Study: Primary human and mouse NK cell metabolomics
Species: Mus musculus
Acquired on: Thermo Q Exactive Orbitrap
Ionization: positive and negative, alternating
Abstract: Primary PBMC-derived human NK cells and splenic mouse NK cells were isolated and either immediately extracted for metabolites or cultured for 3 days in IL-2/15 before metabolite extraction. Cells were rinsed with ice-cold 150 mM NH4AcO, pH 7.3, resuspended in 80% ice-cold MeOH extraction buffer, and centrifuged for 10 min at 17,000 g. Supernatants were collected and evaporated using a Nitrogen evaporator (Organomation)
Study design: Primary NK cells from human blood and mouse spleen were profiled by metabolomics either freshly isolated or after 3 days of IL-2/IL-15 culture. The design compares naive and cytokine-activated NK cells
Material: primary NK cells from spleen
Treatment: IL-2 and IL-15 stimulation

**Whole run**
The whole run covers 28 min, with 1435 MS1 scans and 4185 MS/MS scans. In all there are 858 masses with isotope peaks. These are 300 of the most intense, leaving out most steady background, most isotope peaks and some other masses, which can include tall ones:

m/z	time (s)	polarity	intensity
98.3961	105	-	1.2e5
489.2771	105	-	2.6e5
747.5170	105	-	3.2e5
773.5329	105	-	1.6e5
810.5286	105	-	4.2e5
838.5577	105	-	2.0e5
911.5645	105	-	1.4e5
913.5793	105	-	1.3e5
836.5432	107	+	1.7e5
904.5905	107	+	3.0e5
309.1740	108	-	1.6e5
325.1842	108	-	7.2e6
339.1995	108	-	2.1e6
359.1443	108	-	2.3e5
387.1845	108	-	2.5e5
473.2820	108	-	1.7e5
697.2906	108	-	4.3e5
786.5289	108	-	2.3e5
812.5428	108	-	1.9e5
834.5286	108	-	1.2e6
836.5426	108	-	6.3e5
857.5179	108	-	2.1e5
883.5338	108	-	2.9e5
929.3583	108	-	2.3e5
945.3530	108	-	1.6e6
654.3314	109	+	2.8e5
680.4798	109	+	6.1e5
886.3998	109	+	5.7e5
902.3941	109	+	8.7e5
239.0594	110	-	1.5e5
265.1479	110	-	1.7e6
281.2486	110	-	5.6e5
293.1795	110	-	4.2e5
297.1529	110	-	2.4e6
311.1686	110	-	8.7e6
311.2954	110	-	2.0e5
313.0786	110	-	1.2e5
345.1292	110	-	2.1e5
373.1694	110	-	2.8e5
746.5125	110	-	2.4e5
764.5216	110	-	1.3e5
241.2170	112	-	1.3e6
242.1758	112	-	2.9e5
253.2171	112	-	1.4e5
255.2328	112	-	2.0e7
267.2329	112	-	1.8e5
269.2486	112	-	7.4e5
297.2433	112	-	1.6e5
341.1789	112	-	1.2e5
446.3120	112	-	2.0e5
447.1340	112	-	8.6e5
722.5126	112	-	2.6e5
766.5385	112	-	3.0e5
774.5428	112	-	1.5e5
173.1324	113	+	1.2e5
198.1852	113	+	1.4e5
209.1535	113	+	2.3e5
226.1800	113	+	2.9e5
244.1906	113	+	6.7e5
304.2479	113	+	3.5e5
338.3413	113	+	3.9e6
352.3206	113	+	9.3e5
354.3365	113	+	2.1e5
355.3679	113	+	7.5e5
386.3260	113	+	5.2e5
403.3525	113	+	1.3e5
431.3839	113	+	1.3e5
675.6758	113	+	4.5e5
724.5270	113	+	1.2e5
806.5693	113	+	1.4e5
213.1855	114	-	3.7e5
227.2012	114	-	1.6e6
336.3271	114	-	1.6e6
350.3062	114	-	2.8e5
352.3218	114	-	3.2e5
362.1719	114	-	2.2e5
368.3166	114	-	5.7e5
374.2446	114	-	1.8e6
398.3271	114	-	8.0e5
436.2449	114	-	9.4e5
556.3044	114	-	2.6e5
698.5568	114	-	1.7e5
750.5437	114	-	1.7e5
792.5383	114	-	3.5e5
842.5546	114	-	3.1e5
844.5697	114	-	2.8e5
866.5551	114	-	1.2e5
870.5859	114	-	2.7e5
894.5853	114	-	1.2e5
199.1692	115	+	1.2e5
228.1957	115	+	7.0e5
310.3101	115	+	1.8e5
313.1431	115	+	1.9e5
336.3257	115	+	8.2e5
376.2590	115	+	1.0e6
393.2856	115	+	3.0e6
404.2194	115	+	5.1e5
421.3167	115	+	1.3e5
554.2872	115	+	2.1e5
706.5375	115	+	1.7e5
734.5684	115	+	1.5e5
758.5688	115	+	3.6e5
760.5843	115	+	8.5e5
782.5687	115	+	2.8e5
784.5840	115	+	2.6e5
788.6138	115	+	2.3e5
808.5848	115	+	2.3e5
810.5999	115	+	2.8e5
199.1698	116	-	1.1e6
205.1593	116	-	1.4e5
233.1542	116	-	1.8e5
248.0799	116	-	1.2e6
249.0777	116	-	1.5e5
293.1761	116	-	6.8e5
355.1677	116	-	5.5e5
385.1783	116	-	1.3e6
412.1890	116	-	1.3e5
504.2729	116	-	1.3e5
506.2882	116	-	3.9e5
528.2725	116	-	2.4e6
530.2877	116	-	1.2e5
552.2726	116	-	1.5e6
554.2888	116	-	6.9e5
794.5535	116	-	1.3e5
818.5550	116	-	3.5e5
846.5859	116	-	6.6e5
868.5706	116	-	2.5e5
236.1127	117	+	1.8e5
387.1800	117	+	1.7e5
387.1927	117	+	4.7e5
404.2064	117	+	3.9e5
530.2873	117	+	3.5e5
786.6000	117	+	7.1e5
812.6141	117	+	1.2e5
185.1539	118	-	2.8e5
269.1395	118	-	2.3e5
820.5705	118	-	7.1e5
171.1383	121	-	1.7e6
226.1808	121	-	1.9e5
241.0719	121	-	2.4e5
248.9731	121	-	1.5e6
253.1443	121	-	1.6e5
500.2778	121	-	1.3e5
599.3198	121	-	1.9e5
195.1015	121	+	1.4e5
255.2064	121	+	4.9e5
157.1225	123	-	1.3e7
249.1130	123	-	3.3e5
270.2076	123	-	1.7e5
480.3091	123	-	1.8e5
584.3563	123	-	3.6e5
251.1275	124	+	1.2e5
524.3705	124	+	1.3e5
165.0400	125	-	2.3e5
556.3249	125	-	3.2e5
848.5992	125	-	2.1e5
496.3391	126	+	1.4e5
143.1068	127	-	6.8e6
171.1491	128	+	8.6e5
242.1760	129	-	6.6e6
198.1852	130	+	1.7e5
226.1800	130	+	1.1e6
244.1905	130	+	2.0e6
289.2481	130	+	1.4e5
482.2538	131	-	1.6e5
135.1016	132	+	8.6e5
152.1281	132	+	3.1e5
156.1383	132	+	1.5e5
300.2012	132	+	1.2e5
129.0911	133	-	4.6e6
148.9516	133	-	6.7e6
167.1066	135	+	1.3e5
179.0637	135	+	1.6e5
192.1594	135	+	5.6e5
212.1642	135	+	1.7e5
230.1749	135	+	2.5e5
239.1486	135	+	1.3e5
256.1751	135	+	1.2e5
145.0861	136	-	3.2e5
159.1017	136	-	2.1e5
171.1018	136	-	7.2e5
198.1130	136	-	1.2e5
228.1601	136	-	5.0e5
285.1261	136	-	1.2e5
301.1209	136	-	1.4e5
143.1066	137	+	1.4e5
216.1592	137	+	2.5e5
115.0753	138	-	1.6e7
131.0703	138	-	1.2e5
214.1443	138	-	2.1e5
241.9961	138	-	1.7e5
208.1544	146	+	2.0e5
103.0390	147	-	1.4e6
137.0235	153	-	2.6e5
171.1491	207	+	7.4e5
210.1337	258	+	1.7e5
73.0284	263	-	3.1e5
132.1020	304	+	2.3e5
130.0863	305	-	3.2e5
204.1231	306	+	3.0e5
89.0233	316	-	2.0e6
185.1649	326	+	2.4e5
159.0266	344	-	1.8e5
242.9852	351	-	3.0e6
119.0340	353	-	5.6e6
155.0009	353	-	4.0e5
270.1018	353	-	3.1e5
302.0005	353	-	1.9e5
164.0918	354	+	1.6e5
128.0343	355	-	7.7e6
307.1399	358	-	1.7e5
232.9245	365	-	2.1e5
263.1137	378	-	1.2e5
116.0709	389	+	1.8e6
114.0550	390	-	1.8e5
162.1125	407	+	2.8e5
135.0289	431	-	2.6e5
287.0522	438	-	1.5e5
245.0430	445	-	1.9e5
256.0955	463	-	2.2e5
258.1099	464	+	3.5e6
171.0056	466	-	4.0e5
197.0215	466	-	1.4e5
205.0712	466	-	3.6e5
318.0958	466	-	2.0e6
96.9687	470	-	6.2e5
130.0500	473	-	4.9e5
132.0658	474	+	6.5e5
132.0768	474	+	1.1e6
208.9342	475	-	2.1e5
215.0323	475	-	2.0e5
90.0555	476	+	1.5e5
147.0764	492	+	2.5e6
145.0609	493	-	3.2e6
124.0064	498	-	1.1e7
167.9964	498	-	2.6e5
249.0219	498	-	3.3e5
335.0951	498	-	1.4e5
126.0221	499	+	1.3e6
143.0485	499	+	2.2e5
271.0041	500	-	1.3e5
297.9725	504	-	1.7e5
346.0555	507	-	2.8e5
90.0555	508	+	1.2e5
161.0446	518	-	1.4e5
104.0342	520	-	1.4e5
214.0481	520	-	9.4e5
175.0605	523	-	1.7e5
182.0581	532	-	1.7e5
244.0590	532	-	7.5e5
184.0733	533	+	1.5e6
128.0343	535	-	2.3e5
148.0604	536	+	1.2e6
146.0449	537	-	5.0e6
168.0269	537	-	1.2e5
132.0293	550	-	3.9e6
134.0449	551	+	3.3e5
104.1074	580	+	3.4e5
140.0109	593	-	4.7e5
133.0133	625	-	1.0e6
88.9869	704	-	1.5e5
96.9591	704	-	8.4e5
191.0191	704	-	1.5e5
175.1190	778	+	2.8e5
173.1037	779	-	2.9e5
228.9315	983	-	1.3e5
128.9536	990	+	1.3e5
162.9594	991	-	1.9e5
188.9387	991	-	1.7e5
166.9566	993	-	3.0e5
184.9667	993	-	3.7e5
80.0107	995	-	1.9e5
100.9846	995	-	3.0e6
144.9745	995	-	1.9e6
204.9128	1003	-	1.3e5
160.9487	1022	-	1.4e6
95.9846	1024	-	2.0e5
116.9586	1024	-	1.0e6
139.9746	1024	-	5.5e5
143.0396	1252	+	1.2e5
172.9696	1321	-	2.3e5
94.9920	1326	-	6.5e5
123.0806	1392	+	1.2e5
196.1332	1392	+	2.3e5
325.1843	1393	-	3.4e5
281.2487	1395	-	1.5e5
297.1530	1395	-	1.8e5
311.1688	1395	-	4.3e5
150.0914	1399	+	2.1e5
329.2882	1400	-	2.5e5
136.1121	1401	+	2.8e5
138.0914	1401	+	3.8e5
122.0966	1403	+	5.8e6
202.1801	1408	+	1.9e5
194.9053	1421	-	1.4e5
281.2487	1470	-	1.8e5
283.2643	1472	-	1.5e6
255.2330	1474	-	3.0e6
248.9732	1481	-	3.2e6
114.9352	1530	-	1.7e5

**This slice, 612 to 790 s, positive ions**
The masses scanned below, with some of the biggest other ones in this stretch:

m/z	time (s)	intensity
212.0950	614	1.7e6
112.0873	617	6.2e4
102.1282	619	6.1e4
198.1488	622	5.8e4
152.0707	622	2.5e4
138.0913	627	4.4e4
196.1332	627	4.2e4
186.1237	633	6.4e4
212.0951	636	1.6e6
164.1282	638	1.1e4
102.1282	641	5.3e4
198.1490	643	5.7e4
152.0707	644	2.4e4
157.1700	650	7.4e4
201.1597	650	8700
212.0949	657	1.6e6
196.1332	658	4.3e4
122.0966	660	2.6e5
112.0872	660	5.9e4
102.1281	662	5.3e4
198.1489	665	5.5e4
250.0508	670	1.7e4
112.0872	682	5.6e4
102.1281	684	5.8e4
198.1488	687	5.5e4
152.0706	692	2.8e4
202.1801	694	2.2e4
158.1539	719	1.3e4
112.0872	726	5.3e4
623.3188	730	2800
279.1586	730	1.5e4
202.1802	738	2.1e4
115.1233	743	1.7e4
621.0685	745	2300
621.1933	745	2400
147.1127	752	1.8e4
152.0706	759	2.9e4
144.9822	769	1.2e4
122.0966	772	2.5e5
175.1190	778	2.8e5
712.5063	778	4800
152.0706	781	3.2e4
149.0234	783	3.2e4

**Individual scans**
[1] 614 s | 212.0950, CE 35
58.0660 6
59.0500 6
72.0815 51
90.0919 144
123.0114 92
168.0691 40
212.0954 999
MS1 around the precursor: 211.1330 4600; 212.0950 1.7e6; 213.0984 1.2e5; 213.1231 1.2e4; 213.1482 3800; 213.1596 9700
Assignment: Composition C7H18NO4S+; not identified further. Confidence 1.00. Class: Organic sulfonic acids and derivatives.
Peak formulas, by exact mass: 212.0954 C7H18NO4S+ (precursor); 168.0691 C5H14NO3S+ loss of C2H4O; 123.0114 C3H7O3S+ loss of C4H11NO; 90.0919 C4H12NO+; 72.0815 C4H10N+; 58.0660 C3H8N+

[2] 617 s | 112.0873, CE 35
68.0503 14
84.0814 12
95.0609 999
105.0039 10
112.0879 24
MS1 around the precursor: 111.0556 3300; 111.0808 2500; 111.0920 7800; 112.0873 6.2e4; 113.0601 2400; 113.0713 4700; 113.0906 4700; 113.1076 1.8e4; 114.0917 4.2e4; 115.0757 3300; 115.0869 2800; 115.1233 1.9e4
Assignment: C5H10N3+; most likely C5H9N3 as [M+H]+. No structure assigned. Confidence 0.99.
Peak formulas, by exact mass: 112.0879 C5H10N3+ (precursor); 95.0609 C5H7N2+ loss of NH3
Structure candidates for C5H9N3 [M+H]+, most likely first: Histamine, NCCc1c[nH]cn1 (15%); something else (85%)

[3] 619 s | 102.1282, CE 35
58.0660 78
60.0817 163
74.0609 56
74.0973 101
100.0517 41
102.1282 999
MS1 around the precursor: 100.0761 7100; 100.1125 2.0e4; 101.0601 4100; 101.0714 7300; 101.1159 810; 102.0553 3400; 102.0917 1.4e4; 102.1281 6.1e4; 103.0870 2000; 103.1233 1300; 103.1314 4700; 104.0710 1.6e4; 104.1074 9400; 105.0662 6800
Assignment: Composition C6H16N+; not identified further. Confidence 1.00. Class: Organonitrogen compounds.
Peak formulas, by exact mass: 102.1282 C6H16N+ (precursor); 74.0973 C4H12N+ loss of C2H4; 60.0817 C3H10N+ loss of C3H6; 58.0660 C3H8N+ loss of C3H8

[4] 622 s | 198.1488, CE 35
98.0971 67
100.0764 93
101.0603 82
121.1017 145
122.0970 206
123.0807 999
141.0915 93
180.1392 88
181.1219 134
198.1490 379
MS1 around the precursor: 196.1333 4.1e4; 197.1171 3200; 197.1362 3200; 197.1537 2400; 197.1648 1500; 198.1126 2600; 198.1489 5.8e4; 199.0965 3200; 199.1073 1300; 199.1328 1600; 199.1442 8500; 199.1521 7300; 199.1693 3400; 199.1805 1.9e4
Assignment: Composition C11H20NO2+; not identified further. Confidence 1.00.
Peak formulas, by exact mass: 198.1490 C11H20NO2+ (precursor); 181.1219 C11H17O2+ loss of NH3; 180.1392 C11H18NO+ loss of H2O; 141.0915 C8H13O2+ loss of C3H7N; 123.0807 C8H11O+ loss of C3H9NO; 122.0970 C8H12N+ loss of C3H8O2; 121.1017 C9H13+ loss of C2H7NO2; 101.0603 C5H9O2+ loss of C6H11N; 100.0764 C5H10NO+ loss of C6H10O; 98.0971 C6H12N+

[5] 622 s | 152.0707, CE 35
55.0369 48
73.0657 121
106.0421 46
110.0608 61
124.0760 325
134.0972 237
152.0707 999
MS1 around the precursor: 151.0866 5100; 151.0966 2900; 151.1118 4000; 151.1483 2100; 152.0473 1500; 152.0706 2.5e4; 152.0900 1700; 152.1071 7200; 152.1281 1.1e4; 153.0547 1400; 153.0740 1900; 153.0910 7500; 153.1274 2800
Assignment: Composition C8H10NO2+; not identified further. Confidence 1.00.
Peak formulas, by exact mass: 152.0707 C8H10NO2+ (precursor); 124.0760 C7H10NO+ loss of CO; 110.0608 C6H8NO+ loss of C2H2O
Structure candidates for C8H9NO2 [M+H]+, most likely first: Acetaminophen, CC(=O)Nc1ccc(O)cc1 (12%); something else (88%)

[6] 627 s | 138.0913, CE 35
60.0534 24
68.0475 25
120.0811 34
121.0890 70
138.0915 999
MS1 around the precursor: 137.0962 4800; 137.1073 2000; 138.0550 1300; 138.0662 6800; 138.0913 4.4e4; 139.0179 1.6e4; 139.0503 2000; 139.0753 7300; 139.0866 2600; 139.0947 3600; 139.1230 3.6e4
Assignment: Composition C8H12NO+; not identified further. Confidence 0.98.
Peak formulas, by exact mass: 138.0915 C8H12NO+ (precursor); 120.0811 C8H10N+ loss of H2O

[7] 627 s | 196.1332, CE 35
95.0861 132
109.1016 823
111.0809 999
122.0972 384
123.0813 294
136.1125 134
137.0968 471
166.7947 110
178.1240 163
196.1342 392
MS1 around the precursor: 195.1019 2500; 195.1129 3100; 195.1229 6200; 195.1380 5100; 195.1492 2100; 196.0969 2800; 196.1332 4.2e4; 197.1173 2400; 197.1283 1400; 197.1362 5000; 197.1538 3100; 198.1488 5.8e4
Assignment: Composition C11H18NO2+; not identified further. Confidence 0.98.
Peak formulas, by exact mass: 196.1342 C11H18NO2+ (precursor); 178.1240 C11H16NO+ loss of H2O; 137.0968 C9H13O+ loss of C2H5NO; 136.1125 C9H14N+ loss of C2H4O2; 123.0813 C8H11O+ loss of C3H7NO; 122.0972 C8H12N+ loss of C3H6O2; 111.0809 C7H11O+ loss of C4H7NO; 109.1016 C8H13+ loss of C3H5NO2; 95.0861 C7H11+

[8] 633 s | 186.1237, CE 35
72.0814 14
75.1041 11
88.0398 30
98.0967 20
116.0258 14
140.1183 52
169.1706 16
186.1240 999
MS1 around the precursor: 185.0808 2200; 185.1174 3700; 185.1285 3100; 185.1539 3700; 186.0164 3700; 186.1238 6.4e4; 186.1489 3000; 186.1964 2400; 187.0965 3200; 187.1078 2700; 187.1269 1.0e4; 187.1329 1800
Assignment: Composition C8H16N3O2+; not identified further. Confidence 0.93.
Peak formulas, by exact mass: 186.1240 C8H16N3O2+ (precursor); 140.1183 C7H14N3+ loss of CH2O2; 98.0967 C6H12N+ loss of C2H4N2O2; 88.0398 C3H6NO2+ loss of C5H10N2; 72.0814 C4H10N+

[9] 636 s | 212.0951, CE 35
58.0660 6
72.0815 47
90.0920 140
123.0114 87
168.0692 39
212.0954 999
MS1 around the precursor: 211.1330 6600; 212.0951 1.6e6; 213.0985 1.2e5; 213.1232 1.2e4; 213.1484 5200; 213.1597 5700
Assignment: Composition C7H18NO4S+; not identified further. Confidence 1.00. Class: Organic sulfonic acids and derivatives.
Peak formulas, by exact mass: 212.0954 C7H18NO4S+ (precursor); 168.0692 C5H14NO3S+ loss of C2H4O; 123.0114 C3H7O3S+ loss of C4H11NO; 90.0920 C4H12NO+; 72.0815 C4H10N+

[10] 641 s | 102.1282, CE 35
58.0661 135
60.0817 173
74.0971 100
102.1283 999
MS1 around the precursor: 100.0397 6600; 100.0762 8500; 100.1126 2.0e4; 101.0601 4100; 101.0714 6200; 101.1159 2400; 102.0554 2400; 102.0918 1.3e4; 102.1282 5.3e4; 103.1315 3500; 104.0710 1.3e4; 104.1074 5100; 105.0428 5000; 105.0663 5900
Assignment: Composition C6H16N+; not identified further. Confidence 0.92. Class: Organonitrogen compounds.
Peak formulas, by exact mass: 102.1283 C6H16N+ (precursor); 74.0971 C4H12N+ loss of C2H4; 60.0817 C3H10N+ loss of C3H6; 58.0661 C3H8N+ loss of C3H8

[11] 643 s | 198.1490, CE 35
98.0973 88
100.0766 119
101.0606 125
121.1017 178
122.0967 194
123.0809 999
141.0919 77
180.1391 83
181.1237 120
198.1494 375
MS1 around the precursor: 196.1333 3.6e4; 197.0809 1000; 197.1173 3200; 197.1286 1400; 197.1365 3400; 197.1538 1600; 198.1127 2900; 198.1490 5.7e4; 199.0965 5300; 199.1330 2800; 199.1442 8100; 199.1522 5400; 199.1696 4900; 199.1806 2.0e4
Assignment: Composition C11H20NO2+; not identified further. Confidence 1.00.
Peak formulas, by exact mass: 198.1494 C11H20NO2+ (precursor); 181.1237 C11H17O2+ loss of NH3; 180.1391 C11H18NO+ loss of H2O; 141.0919 C8H13O2+ loss of C3H7N; 123.0809 C8H11O+ loss of C3H9NO; 122.0967 C8H12N+ loss of C3H8O2; 121.1017 C9H13+ loss of C2H7NO2; 101.0606 C5H9O2+ loss of C6H11N; 100.0766 C5H10NO+ loss of C6H10O; 98.0973 C6H12N+

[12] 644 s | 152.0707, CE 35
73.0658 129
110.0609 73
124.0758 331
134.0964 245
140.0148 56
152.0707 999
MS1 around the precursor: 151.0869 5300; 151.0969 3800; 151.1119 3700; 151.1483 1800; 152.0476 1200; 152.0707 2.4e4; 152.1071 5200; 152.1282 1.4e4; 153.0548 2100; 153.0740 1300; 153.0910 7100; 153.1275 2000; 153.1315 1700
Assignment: Composition C8H10NO2+; not identified further.

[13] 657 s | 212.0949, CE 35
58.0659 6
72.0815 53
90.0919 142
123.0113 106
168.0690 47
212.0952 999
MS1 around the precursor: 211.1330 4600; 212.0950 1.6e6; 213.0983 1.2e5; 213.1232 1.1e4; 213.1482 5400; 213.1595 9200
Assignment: Composition C7H18NO4S+; not identified further. Confidence 1.00. Class: Organic sulfonic acids and derivatives.
Peak formulas, by exact mass: 212.0952 C7H18NO4S+ (precursor); 168.0690 C5H14NO3S+ loss of C2H4O; 123.0113 C3H7O3S+ loss of C4H11NO; 90.0919 C4H12NO+; 72.0815 C4H10N+; 58.0659 C3H8N+

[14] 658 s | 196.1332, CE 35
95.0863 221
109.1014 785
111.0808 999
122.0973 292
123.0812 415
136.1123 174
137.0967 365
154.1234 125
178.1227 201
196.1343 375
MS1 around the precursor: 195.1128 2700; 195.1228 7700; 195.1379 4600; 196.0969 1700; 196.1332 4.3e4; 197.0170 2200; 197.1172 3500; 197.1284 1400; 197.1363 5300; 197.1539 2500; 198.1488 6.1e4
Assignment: Composition C11H18NO2+; not identified further. Confidence 0.99.
Peak formulas, by exact mass: 196.1343 C11H18NO2+ (precursor); 178.1227 C11H16NO+ loss of H2O; 154.1234 C9H16NO+ loss of C2H2O; 137.0967 C9H13O+ loss of C2H5NO; 136.1123 C9H14N+ loss of C2H4O2; 123.0812 C8H11O+ loss of C3H7NO; 122.0973 C8H12N+ loss of C3H6O2; 111.0808 C7H11O+ loss of C4H7NO; 109.1014 C8H13+ loss of C3H5NO2; 95.0863 C7H11+

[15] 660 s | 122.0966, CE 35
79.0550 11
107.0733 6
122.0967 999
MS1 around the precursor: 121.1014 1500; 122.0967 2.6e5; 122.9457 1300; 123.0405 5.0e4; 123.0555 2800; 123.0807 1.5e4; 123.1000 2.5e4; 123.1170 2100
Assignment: Tentative composition C8H12N+. May be an in-source fragment. Confidence 0.89.
Peak formulas, by exact mass: 122.0967 C8H12N+ (precursor); 79.0550 C6H7+ loss of C2H5N

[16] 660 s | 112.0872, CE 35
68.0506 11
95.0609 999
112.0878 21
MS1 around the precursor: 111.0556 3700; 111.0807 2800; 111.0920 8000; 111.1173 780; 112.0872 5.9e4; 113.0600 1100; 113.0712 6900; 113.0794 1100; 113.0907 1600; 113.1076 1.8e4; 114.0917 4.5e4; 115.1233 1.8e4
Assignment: [M+H]+ of C5H9N3: Histamine, NCCc1c[nH]cn1, or an isomer much like it. Confidence 0.93. Class: Organonitrogen compounds.
Peak formulas, by exact mass: 112.0878 C5H10N3+ (precursor); 95.0609 C5H7N2+ loss of NH3
Structure candidates for C5H9N3 [M+H]+, most likely first: Histamine, NCCc1c[nH]cn1 (48%); something else (52%)

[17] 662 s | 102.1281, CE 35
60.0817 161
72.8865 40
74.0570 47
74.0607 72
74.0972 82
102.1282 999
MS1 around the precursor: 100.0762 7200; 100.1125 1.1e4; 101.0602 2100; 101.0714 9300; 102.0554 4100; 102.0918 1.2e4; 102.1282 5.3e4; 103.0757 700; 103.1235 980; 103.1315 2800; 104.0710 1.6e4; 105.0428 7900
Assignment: Composition C6H16N+; not identified further. Confidence 1.00. Class: Organonitrogen compounds.
Peak formulas, by exact mass: 102.1282 C6H16N+ (precursor); 74.0972 C4H12N+ loss of C2H4; 60.0817 C3H10N+ loss of C3H6

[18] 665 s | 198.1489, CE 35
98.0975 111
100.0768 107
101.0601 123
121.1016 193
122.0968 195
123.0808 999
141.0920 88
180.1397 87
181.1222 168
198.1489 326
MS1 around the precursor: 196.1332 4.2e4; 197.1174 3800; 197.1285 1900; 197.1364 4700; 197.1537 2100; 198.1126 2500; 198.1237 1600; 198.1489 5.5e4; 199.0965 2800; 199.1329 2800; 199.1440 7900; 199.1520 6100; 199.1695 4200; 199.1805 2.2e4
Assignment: Composition C11H20NO2+; not identified further. Confidence 1.00.
Peak formulas, by exact mass: 198.1489 C11H20NO2+ (precursor); 181.1222 C11H17O2+ loss of NH3; 180.1397 C11H18NO+ loss of H2O; 141.0920 C8H13O2+ loss of C3H7N; 123.0808 C8H11O+ loss of C3H9NO; 122.0968 C8H12N+ loss of C3H8O2; 121.1016 C9H13+ loss of C2H7NO2; 101.0601 C5H9O2+ loss of C6H11N; 100.0768 C5H10NO+ loss of C6H10O; 98.0975 C6H12N+

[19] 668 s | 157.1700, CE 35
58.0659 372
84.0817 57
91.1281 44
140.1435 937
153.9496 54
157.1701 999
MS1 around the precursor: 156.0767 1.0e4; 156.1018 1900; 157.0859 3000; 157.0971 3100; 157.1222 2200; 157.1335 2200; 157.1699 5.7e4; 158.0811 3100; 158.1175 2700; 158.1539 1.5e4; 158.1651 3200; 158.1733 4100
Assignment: C9H21N2+; most likely C9H20N2 as [M+H]+. No structure assigned. Confidence 0.87.
Peak formulas, by exact mass: 157.1701 C9H21N2+ (precursor); 140.1435 C9H18N+ loss of NH3; 84.0817 C5H10N+ loss of C4H11N; 58.0659 C3H8N+ loss of C6H13N
Structure candidates for C9H20N2 [M+H]+, most likely first: 4-Amino-2,2,6,6-tetramethylpyridine, CC1(C)CC(N)CC(C)(C)N1 (13%); something else (87%)

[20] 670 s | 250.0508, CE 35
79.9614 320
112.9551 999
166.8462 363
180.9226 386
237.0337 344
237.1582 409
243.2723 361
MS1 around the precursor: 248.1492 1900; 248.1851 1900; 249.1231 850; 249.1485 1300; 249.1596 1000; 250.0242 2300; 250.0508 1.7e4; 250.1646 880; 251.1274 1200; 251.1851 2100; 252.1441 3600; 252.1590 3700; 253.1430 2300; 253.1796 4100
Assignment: Likely inorganic or metal-containing ion. Confidence 0.65.

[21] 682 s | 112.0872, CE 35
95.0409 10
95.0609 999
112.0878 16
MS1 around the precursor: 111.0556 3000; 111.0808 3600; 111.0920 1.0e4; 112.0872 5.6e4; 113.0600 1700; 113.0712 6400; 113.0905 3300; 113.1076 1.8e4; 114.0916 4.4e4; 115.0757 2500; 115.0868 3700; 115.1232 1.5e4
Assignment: Composition C5H10N3+; not identified further. Confidence 1.00.
Peak formulas, by exact mass: 112.0878 C5H10N3+ (precursor); 95.0609 C5H7N2+ loss of NH3
Structure candidates for C5H9N3 [M+H]+, most likely first: Betazole, NCCc1ccn[nH]1 (10%); something else (90%)

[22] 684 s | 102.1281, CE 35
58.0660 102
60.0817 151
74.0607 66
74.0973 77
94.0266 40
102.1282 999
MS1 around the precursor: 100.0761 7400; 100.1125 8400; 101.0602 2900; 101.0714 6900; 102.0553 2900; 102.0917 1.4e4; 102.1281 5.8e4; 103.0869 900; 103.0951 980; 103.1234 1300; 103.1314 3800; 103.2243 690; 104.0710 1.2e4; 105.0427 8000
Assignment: Composition C6H16N+; not identified further. Confidence 1.00. Class: Organonitrogen compounds.
Peak formulas, by exact mass: 102.1282 C6H16N+ (precursor); 74.0973 C4H12N+ loss of C2H4; 60.0817 C3H10N+ loss of C3H6; 58.0660 C3H8N+ loss of C3H8

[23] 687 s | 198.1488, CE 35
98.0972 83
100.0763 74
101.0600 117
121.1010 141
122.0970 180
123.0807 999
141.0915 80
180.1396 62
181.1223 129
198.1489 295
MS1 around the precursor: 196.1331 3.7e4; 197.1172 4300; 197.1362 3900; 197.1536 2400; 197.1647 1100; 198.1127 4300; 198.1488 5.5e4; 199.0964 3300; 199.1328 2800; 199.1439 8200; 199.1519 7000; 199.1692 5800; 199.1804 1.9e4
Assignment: Composition C11H20NO2+; not identified further. Confidence 1.00.
Peak formulas, by exact mass: 198.1489 C11H20NO2+ (precursor); 181.1223 C11H17O2+ loss of NH3; 180.1396 C11H18NO+ loss of H2O; 141.0915 C8H13O2+ loss of C3H7N; 123.0807 C8H11O+ loss of C3H9NO; 122.0970 C8H12N+ loss of C3H8O2; 121.1010 C9H13+ loss of C2H7NO2; 101.0600 C5H9O2+ loss of C6H11N; 100.0763 C5H10NO+ loss of C6H10O; 98.0972 C6H12N+

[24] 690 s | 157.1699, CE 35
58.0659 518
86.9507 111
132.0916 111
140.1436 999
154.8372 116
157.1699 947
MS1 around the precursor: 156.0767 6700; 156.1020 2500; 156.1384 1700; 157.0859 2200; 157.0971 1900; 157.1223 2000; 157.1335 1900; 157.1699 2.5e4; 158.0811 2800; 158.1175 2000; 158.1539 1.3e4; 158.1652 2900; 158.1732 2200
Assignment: C9H21N2+; most likely C9H20N2 as [M+H]+. No structure assigned. Confidence 0.82.
Peak formulas, by exact mass: 157.1699 C9H21N2+ (precursor); 140.1436 C9H18N+ loss of NH3; 58.0659 C3H8N+ loss of C6H13N

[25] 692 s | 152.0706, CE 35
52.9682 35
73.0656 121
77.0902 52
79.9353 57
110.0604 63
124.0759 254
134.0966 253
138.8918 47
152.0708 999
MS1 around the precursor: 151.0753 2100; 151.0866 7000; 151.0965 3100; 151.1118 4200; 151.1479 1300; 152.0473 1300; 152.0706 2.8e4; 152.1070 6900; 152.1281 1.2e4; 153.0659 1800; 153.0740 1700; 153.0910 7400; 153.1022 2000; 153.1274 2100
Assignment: Composition C8H10NO2+; not identified further.

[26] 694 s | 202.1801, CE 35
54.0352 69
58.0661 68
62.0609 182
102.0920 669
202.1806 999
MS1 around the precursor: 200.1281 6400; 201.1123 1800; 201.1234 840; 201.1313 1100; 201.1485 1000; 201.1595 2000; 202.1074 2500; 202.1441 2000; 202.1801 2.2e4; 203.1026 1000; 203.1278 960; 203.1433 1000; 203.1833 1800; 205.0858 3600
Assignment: Tentatively 4-Hydroxy-1-(2-hydroxyethyl)-2,2,6,6-tetramethylpiperidine, CC1(C)CC(O)CC(C)(C)N1CCO (C11H23NO2, [M+H]+). Confidence 0.57.
Peak formulas, by exact mass: 202.1806 C11H24NO2+ (precursor); 102.0920 C5H12NO+; 62.0609 C2H8NO+; 58.0661 C3H8N+; 54.0352 C3H4N+
Structure candidates for C11H23NO2 [M+H]+, most likely first: 4-Hydroxy-1-(2-hydroxyethyl)-2,2,6,6-tetramethylpiperidine, CC1(C)CC(O)CC(C)(C)N1CCO (57%); 1-(2-hydroxyethyl)-2,2,5,6-tetramethylpiperidin-4-ol, CC1C(O)CC(C)(C)N(CCO)C1C (5%); 1-(methoxymethyl)-2,2,6,6-tetramethylpiperidin-4-ol, COCN1C(C)(C)CC(O)CC1(C)C (3%); something else (35%)

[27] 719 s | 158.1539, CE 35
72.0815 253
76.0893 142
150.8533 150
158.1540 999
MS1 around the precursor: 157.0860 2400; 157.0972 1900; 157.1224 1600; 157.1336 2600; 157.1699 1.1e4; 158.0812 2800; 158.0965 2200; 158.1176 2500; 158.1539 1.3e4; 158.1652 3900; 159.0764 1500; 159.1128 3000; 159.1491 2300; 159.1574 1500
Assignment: Tentative composition C9H20NO+.

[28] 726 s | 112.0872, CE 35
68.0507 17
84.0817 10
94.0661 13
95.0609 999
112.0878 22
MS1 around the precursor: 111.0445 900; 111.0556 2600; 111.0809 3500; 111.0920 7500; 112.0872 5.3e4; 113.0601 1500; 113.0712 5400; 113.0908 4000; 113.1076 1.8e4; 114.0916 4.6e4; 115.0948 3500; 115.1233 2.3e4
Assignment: C5H10N3+; most likely C5H9N3 as [M+H]+. No structure assigned. Confidence 0.75.
Peak formulas, by exact mass: 112.0878 C5H10N3+ (precursor); 95.0609 C5H7N2+ loss of NH3
Structure candidates for C5H9N3 [M+H]+, most likely first: Betazole, NCCc1ccn[nH]1 (5%); Histamine, NCCc1c[nH]cn1 (5%); 2,5-dihydro-1H-pyrrole-2-carboximidamide, N=C(N)C1C=CCN1 (4%); something else (86%)

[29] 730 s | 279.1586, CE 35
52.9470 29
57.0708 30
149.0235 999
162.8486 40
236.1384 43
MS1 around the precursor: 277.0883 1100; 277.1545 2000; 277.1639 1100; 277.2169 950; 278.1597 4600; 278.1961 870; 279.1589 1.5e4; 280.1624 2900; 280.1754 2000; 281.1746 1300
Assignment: C16H23O4+; most likely C16H22O4 as [M+H]+. No structure assigned. Confidence 0.78. Class: Benzene and substituted derivatives.
Peak formulas, by exact mass: 149.0235 C8H5O3+
Structure candidates for C16H22O4 [M+H]+, most likely first: Diisobutyl phthalate, CC(C)COC(=O)c1ccccc1C(=O)OCC(C)C (36%); Dibutyl phthalate, CCCCOC(=O)c1ccccc1C(=O)OCCCC (10%); MEHP, CCCCC(CC)COC(=O)c1ccccc1C(=O)O (6%); Octyl hydrogen phthalate, CCCCCCCCOC(=O)c1ccccc1C(=O)O (3%); something else (45%)

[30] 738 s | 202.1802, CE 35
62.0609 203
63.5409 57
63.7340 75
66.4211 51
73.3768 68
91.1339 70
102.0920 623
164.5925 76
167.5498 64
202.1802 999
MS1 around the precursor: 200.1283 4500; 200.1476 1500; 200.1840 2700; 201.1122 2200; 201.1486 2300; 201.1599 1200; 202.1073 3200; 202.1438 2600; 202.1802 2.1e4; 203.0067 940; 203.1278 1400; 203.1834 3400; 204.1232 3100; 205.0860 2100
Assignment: [M+H]+ of C11H23NO2; probably 4-Hydroxy-1-(2-hydroxyethyl)-2,2,6,6-tetramethylpiperidine, CC1(C)CC(O)CC(C)(C)N1CCO or a near isomer. Confidence 0.74.
Peak formulas, by exact mass: 202.1802 C11H24NO2+ (precursor); 102.0920 C5H12NO+; 62.0609 C2H8NO+
Structure candidates for C11H23NO2 [M+H]+, most likely first: 4-Hydroxy-1-(2-hydroxyethyl)-2,2,6,6-tetramethylpiperidine, CC1(C)CC(O)CC(C)(C)N1CCO (35%); something else (65%)

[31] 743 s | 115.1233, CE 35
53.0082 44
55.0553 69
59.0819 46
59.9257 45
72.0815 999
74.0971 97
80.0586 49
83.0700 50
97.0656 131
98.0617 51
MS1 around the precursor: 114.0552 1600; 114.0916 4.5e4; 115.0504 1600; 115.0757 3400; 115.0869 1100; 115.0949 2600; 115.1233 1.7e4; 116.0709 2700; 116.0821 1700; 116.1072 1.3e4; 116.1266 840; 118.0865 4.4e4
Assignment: Fragments with one fitting formula: 74.0971 C4H12N+, 72.0815 C4H10N+, 55.0553 C4H7+. Candidate ion formulas, none certain: C6H15N2+ 0.34. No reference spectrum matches.

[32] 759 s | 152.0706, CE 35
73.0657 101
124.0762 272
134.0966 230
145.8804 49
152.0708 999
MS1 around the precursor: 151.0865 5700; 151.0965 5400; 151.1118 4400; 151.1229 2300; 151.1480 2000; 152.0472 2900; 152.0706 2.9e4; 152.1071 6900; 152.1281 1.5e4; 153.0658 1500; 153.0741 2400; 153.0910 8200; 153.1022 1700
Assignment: Composition C8H10NO2+; not identified further.

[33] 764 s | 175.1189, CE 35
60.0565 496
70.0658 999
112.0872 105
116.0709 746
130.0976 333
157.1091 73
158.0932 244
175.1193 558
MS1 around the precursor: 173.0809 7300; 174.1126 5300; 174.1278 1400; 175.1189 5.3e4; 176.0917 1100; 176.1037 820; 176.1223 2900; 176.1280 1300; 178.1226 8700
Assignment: Level 2: Arginine | C6H14N4O2 | [M+H]+ | N=C(N)NCCCC(N)C(=O)O. Class: Organic acids and derivatives > Carboxylic acids and derivatives.
Peak formulas, by exact mass: 175.1193 C6H15N4O2+ (precursor); 158.0932 C6H12N3O2+ loss of NH3; 157.1091 C6H13N4O+ loss of H2O; 130.0976 C5H12N3O+ loss of CH3NO; 116.0709 C5H10NO2+ loss of CH5N3; 112.0872 C5H10N3+ loss of CH5NO2; 70.0658 C4H8N+

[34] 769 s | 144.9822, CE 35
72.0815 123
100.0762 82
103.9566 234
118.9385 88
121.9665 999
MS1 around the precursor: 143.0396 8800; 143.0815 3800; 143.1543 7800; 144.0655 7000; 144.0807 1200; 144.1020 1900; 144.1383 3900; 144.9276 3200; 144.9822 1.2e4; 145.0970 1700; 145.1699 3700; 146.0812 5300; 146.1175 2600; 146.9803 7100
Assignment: Likely inorganic or metal-containing ion. Confidence 0.65.

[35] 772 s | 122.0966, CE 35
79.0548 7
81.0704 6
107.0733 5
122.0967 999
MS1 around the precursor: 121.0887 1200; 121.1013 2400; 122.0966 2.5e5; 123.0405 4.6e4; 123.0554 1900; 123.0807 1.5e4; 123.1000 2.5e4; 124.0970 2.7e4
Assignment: Composition C8H12N+; not identified further. Confidence 1.00.
Peak formulas, by exact mass: 122.0967 C8H12N+ (precursor); 81.0704 C6H9+ loss of C2H3N; 79.0548 C6H7+ loss of C2H5N

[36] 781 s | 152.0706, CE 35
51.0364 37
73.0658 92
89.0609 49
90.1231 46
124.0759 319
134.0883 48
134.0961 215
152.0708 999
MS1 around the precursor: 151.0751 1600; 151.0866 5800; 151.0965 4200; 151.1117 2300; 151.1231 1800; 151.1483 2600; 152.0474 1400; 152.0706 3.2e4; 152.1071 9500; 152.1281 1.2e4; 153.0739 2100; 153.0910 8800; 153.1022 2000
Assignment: Composition C8H10NO2+; not identified further.

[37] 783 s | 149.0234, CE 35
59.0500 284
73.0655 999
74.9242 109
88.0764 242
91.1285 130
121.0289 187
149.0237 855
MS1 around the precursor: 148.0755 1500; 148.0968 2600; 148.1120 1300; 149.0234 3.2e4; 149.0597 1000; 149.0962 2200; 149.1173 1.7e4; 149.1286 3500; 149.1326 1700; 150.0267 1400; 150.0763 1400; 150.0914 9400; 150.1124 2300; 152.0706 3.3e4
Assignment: Composition C8H5O3+; not identified further. A better scan would help confirm this. Much of the strong signal is not assigned to this ion.

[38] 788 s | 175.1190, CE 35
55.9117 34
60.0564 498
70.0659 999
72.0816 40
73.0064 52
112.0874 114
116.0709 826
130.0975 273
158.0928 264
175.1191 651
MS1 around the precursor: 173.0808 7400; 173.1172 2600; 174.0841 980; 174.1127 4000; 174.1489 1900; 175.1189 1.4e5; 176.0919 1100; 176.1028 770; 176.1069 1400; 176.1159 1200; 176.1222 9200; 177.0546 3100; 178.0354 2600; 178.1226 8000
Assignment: C6H14N4O2, seen as [M+H]+. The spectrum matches Arginine, N=C(N)NCCCC(N)C(=O)O (MSI level 2). Compound class: Organic acids and derivatives > Carboxylic acids and derivatives.
Peak formulas, by exact mass: 175.1191 C6H15N4O2+ (precursor); 158.0928 C6H12N3O2+ loss of NH3; 130.0975 C5H12N3O+ loss of CH3NO; 116.0709 C5H10NO2+ loss of CH5N3; 112.0874 C5H10N3+ loss of CH5NO2; 72.0816 C4H10N+; 70.0659 C4H8N+

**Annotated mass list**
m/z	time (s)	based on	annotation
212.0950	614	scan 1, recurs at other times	C7H18NO4S+ (perhaps background, or a peak's tail)
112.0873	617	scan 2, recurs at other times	probably C5H9N3 [M+H]+ (perhaps background, or a peak's tail)
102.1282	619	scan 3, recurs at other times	C6H16N+ (perhaps background, or a peak's tail)
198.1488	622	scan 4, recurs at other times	C11H20NO2+ (perhaps background, or a peak's tail)
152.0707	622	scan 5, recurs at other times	C8H10NO2+ (perhaps background, or a peak's tail)
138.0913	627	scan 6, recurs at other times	C8H12NO+ (perhaps background, or a peak's tail)
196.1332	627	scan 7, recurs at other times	C11H18NO2+ (perhaps background, or a peak's tail)
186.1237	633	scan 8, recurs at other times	C8H16N3O2+ (perhaps background, or a peak's tail)
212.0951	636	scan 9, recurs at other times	C7H18NO4S+ (perhaps background, or a peak's tail)
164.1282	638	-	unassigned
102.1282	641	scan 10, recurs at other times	C6H16N+ (perhaps background, or a peak's tail)
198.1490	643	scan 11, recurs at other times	C11H20NO2+ (perhaps background, or a peak's tail)
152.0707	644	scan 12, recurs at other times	probably C8H10NO2+ (perhaps background, or a peak's tail)
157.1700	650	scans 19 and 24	probably C9H20N2 [M+H]+
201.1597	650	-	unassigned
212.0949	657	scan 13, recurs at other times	C7H18NO4S+ (perhaps background, or a peak's tail)
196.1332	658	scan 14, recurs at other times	C11H18NO2+ (perhaps background, or a peak's tail)
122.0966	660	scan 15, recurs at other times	tentatively C8H12N+ (perhaps background, or a peak's tail)
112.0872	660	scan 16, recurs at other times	Histamine or an isomer, C5H9N3 [M+H]+ (perhaps background, or a peak's tail)
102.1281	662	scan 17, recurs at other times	C6H16N+ (perhaps background, or a peak's tail)
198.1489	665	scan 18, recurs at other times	C11H20NO2+ (perhaps background, or a peak's tail)
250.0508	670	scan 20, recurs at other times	probably an inorganic or metal-containing ion (perhaps background, or a peak's tail)
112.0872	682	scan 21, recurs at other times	C5H10N3+ (perhaps background, or a peak's tail)
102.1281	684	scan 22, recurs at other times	C6H16N+ (perhaps background, or a peak's tail)
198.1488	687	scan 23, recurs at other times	C11H20NO2+ (perhaps background, or a peak's tail)
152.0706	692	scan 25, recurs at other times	probably C8H10NO2+ (perhaps background, or a peak's tail)
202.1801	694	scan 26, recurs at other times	tentatively 4-Hydroxy-1-(2-hydroxyethyl)-2,2,6,6-tetramethylpiperidine, C11H23NO2 [M+H]+, usually a lab contaminant (perhaps background, or a peak's tail)
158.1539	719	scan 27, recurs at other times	tentatively C9H20NO+ (perhaps background, or a peak's tail)
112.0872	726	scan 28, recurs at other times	probably C5H9N3 [M+H]+ (perhaps background, or a peak's tail)
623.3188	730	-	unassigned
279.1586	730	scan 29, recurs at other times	probably C16H22O4 [M+H]+ (perhaps background, or a peak's tail)
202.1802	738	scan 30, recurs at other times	likely 4-Hydroxy-1-(2-hydroxyethyl)-2,2,6,6-tetramethylpiperidine or an isomer, C11H23NO2 [M+H]+, usually a lab contaminant (perhaps background, or a peak's tail)
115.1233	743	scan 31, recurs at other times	unassigned (perhaps background, or a peak's tail)
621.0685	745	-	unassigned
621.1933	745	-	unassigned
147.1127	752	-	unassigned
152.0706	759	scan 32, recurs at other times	probably C8H10NO2+ (perhaps background, or a peak's tail)
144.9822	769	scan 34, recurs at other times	probably an inorganic or metal-containing ion (perhaps background, or a peak's tail)
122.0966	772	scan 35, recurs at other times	C8H12N+ (perhaps background, or a peak's tail)
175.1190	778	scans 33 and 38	putatively Arginine, C6H14N4O2 [M+H]+
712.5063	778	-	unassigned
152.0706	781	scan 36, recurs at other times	probably C8H10NO2+ (perhaps background, or a peak's tail)
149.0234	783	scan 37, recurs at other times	probably C8H5O3+ (the spectrum may be mixed) (perhaps background, or a peak's tail)